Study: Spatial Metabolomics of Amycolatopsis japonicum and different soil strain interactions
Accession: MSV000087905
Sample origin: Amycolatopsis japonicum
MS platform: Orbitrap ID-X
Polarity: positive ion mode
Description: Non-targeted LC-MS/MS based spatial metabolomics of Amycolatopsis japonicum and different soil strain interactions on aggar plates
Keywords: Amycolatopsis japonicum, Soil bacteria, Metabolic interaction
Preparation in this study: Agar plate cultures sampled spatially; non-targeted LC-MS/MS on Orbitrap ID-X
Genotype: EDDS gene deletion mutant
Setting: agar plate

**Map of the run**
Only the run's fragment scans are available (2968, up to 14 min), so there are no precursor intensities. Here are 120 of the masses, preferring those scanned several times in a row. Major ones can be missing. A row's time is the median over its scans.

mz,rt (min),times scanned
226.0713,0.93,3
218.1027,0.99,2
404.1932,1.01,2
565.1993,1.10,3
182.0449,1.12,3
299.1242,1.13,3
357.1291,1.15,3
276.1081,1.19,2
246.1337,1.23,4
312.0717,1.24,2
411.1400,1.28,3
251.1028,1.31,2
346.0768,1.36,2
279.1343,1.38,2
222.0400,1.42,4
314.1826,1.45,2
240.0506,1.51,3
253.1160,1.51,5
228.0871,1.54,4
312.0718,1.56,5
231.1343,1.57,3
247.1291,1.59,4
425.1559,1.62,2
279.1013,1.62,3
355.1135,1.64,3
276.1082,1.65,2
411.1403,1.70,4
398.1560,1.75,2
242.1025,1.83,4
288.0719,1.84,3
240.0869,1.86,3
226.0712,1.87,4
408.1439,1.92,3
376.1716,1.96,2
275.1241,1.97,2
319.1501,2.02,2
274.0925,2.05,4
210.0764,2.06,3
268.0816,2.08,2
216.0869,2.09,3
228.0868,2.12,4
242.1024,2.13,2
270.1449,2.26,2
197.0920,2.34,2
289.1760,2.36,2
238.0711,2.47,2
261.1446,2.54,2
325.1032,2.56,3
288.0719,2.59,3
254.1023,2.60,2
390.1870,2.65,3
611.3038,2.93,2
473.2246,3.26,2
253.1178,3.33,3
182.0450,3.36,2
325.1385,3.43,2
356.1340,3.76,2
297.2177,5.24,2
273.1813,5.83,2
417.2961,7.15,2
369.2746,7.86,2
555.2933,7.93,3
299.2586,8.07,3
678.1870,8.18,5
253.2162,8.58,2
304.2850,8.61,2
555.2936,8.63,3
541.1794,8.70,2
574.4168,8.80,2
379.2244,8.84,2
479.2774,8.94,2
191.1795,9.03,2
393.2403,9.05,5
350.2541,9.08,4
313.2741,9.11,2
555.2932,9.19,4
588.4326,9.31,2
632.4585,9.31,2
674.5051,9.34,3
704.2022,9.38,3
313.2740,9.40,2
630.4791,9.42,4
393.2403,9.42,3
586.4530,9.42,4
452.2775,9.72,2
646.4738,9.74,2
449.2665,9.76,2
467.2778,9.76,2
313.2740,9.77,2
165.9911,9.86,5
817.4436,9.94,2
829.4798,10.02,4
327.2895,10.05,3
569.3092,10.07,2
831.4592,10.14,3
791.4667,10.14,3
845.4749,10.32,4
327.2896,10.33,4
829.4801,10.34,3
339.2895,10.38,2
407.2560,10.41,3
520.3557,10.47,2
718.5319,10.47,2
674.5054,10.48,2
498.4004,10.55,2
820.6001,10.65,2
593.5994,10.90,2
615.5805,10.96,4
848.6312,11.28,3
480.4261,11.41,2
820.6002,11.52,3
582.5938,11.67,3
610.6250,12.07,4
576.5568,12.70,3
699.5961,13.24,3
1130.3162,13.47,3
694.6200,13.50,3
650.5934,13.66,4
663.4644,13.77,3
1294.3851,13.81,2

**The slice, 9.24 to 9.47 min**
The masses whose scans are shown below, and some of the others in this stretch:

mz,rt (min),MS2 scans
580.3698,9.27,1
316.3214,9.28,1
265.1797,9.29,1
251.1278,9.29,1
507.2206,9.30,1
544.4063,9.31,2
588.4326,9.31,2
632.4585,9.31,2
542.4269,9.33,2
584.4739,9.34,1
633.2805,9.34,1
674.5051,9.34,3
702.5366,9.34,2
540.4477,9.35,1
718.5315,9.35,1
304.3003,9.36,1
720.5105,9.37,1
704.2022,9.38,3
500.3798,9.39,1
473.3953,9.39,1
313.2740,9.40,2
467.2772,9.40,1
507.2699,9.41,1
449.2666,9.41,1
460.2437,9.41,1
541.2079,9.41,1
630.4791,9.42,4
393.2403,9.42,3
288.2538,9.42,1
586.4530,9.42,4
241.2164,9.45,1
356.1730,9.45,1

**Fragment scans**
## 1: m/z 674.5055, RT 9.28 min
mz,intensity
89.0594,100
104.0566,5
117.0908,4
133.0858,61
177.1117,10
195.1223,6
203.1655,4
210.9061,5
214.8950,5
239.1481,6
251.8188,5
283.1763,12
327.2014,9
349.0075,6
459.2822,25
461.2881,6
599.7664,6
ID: Best ion formula, uncertain: C33H72NO12+. Estimated probability 0.62.
Candidates for C33H68O12 [M+NH4]+, with the chance of each:
- 0.24 CCCCCCCCCCCOCCOCCOCCOCCOCCOCCOCCOCCOCCOCCOCCO
- 0.76 none of these
Peak assignments:
- 327.2014 C14H31O8+
- 239.1481 C10H23O6+
- 195.1223 C8H19O5+
- 177.1117 C8H17O4+
- 133.0858 C6H13O3+
- 117.0908 C6H13O2+
- 89.0594 C4H9O2+

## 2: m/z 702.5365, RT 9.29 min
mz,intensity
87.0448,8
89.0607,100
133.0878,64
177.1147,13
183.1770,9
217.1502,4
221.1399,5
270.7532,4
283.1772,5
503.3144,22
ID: Best ion formula, uncertain: C35H76NO12+.

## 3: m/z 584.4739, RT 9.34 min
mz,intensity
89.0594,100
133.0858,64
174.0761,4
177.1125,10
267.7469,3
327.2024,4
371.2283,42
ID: [M+NH4]+ of C30H62O9; a weak lead is CCCCCCCCCCCCCCOCCOCCOCCOCCOCCOCCOCCOCCO or something close to it. Estimated probability 0.60. Class: Organooxygen compounds.
Peak assignments:
- 371.2283 C16H35O9+
- 177.1125 C8H17O4+
- 133.0858 C6H13O3+
- 89.0594 C4H9O2+

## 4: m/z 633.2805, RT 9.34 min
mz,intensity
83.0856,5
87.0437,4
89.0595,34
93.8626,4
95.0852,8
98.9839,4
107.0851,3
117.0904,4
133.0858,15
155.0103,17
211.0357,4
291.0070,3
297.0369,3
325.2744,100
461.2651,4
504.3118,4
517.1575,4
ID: Small ions: 133.0858 C6H13O3+, 95.0852 C7H11+, 89.0595 C4H9O2+, 83.0856 C6H11+. Possible markers: 133.0858 (polyethylene glycol unit), 89.0595 (polyethylene glycol unit).

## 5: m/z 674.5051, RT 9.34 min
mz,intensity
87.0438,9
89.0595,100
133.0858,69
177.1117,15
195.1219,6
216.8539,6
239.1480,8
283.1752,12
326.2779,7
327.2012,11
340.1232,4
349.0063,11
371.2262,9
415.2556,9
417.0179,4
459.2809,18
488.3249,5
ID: Best ion formula, uncertain: C33H72NO12+. Estimated probability 0.62.
Candidates for C33H68O12 [M+NH4]+, with the chance of each:
- 0.24 CCCCCCCCCCCOCCOCCOCCOCCOCCOCCOCCOCCOCCOCCOCCO
- 0.76 none of these
Peak assignments:
- 459.2809 C20H43O11+
- 371.2262 C16H35O9+
- 327.2012 C14H31O8+
- 283.1752 C12H27O7+
- 239.1480 C10H23O6+
- 195.1219 C8H19O5+
- 177.1117 C8H17O4+
- 133.0858 C6H13O3+
- 89.0595 C4H9O2+
- 87.0438 C4H7O2+

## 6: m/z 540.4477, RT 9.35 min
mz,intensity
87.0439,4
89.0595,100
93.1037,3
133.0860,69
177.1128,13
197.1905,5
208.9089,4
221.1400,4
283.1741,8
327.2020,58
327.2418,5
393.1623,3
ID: [M+NH4]+ of C28H58O8; a weak lead is CCCCCCCCCCCCCCOCCOCCOCCOCCOCCOCCOCCO or something close to it. Estimated probability 0.60. Class: Organooxygen compounds.
Peak assignments:
- 327.2020 C14H31O8+
- 283.1741 C12H27O7+
- 197.1905 C13H25O+
- 87.0439 C4H7O2+

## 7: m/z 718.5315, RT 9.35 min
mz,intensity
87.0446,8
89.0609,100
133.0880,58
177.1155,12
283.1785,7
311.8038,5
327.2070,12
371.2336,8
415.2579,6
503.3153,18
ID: Best ion formula, uncertain: C35H76NO13+.

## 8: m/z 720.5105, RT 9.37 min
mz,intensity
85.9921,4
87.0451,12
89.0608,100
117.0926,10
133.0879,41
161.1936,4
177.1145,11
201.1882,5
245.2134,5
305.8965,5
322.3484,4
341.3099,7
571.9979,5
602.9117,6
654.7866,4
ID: Composition C34H74NO14+; not identified further. This scan alone may not settle the call.

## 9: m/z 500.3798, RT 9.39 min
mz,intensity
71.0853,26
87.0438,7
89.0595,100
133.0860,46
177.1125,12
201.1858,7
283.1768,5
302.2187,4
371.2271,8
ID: Tentatively CCCCCCCCOCCOCCOCCOCCOCCOCCOCCOCCO (C24H50O9, [M+NH4]+). Estimated probability 0.64.
Candidates for C24H50O9 [M+NH4]+, with the chance of each:
- 0.64 CCCCCCCCOCCOCCOCCOCCOCCOCCOCCOCCO
- 0.36 none of these
Peak assignments:
- 371.2271 C16H35O9+ (loss of C8H19N)
- 177.1125 C8H17O4+
- 133.0860 C6H13O3+
- 89.0595 C4H9O2+
- 87.0438 C4H7O2+
- 71.0853 C5H11+

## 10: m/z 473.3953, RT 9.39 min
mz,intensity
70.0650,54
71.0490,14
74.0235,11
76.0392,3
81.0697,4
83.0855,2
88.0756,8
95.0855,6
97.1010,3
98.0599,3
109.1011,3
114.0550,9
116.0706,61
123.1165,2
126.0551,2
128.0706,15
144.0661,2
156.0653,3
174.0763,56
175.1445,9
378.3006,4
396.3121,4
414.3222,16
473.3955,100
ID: Best ion formula, uncertain: C26H53N2O5+. Estimated probability 0.80. Class: Carboxylic acids and derivatives.
Peak assignments:
- 473.3955 precursor
- 414.3222 C23H44NO5+ (loss of C3H9N)
- 378.3006 C23H40NO3+
- 175.1445 C8H19N2O2+
- 174.0763 C7H12NO4+
- 156.0653 C7H10NO3+
- 128.0706 C6H10NO2+
- 116.0706 C5H10NO2+
- 114.0550 C5H8NO2+
- 109.1011 C8H13+
- 98.0599 C5H8NO+
- 97.1010 C7H13+
- 95.0855 C7H11+
- 88.0756 C4H10NO+
- 81.0697 C6H9+
- 76.0392 C2H6NO2+
- 74.0235 C2H4NO2+
- 71.0490 C4H7O+
- 70.0650 C4H8N+

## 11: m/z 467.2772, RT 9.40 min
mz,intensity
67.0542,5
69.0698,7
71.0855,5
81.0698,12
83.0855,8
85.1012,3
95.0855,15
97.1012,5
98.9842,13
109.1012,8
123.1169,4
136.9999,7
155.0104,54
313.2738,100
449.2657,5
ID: Best ion formula, uncertain: C22H44O8P+. Estimated probability 0.68. Class: Glycerophospholipids.
Peak assignments:
- 449.2657 C22H42O7P+ (loss of H2O)
- 313.2738 C19H37O3+ (loss of C3H7O5P)
- 155.0104 C3H8O5P+
- 136.9999 C3H6O4P+
- 109.1012 C8H13+
- 98.9842 H4O4P+
- 97.1012 C7H13+
- 95.0855 C7H11+
- 83.0855 C6H11+
- 81.0698 C6H9+
- 71.0855 C5H11+
- 69.0698 C5H9+
- 67.0542 C5H7+

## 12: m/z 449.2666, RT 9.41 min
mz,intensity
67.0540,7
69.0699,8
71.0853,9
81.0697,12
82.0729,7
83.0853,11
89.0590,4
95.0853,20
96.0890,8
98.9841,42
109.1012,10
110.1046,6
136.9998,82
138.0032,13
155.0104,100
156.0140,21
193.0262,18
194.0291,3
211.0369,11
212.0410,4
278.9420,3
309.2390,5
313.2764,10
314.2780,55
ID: Small ions: 109.1012 C8H13+, 95.0853 C7H11+, 83.0853 C6H11+, 81.0697 C6H9+, 71.0853 C5H11+, 69.0699 C5H9+, 67.0540 C5H7+.

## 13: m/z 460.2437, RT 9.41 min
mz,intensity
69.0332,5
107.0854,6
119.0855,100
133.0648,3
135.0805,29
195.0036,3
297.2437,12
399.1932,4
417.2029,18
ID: A weak lead: LPE 15:1, C20H40NO7P, [M+Na]+. This ion alone may not settle the call. Estimated probability 0.80.
Peak assignments:
- 135.0805 C9H11O+
- 119.0855 C9H11+
- 107.0854 C8H11+
- 69.0332 C4H5O+

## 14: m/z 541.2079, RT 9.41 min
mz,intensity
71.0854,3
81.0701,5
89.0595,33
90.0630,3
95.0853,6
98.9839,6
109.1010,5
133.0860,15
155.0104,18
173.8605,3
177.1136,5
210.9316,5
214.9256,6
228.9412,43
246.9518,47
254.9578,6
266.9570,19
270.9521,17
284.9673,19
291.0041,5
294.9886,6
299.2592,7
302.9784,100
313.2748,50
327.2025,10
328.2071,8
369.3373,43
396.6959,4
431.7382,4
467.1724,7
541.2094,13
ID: Small ions: 133.0860 C6H13O3+, 95.0853 C7H11+, 89.0595 C4H9O2+. Possible markers: 133.0860 (polyethylene glycol unit), 89.0595 (polyethylene glycol unit).

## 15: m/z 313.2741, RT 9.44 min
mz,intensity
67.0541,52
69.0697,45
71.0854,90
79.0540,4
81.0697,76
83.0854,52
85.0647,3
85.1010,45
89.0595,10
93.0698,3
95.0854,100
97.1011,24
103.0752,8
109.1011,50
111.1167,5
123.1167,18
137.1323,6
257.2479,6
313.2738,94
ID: Composition C19H37O3+; not identified further. Estimated probability 1.00. Class: Glycerolipids.
Peak assignments:
- 313.2738 precursor
- 257.2479 C16H33O2+ (loss of C3H4O)
- 137.1323 C10H17+ (loss of C9H20O3)
- 123.1167 C9H15+ (loss of C10H22O3)
- 111.1167 C8H15+
- 109.1011 C8H13+
- 103.0752 C5H11O2+
- 97.1011 C7H13+
- 95.0854 C7H11+
- 85.1010 C6H13+
- 83.0854 C6H11+
- 81.0697 C6H9+
- 71.0854 C5H11+
- 69.0697 C5H9+
- 67.0541 C5H7+

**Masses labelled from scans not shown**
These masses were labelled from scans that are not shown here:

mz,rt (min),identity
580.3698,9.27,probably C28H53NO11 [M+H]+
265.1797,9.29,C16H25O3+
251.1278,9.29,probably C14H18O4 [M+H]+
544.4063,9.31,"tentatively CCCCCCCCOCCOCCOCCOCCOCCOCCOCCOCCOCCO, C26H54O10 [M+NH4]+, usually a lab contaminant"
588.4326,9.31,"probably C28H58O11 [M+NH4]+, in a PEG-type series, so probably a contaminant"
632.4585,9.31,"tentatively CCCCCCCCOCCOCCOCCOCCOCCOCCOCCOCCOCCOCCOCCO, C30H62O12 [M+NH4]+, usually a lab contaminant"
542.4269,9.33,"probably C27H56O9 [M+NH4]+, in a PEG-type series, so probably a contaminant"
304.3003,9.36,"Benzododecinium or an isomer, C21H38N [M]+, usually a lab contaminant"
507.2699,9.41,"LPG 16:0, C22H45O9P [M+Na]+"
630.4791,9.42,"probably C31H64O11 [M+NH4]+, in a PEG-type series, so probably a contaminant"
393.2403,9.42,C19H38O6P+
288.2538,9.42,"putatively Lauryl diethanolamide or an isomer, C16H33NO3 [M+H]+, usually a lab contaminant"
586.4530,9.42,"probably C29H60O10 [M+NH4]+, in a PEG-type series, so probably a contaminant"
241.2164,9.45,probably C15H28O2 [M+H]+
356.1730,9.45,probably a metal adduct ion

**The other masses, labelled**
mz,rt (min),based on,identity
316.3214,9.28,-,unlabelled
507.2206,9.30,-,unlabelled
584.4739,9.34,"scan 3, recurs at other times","tentatively CCCCCCCCCCCCCCOCCOCCOCCOCCOCCOCCOCCOCCO or an isomer, C30H62O9 [M+NH4]+, usually a lab contaminant (perhaps background, or a peak's tail)"
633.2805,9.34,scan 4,unlabelled
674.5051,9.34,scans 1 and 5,"tentatively C33H72NO12+, in a PEG-type series, so probably a contaminant"
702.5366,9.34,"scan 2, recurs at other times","tentatively C35H76NO12+ (perhaps background, or a peak's tail)"
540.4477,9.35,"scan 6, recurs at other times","tentatively CCCCCCCCCCCCCCOCCOCCOCCOCCOCCOCCOCCO or an isomer, C28H58O8 [M+NH4]+, usually a lab contaminant (perhaps background, or a peak's tail)"
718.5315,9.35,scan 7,"tentatively C35H76NO13+, in a PEG-type series, so probably a contaminant"
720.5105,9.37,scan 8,"probably C34H74NO14+, in a PEG-type series, so probably a contaminant"
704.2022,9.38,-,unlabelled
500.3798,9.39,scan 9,"tentatively CCCCCCCCOCCOCCOCCOCCOCCOCCOCCOCCO, C24H50O9 [M+NH4]+, usually a lab contaminant"
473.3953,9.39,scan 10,tentatively C26H53N2O5+
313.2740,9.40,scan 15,C19H37O3+
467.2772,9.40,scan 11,tentatively C22H44O8P+
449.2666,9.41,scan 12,unlabelled
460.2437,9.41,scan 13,"tentatively LPE 15:1, C20H40NO7P [M+Na]+"
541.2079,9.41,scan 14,unlabelled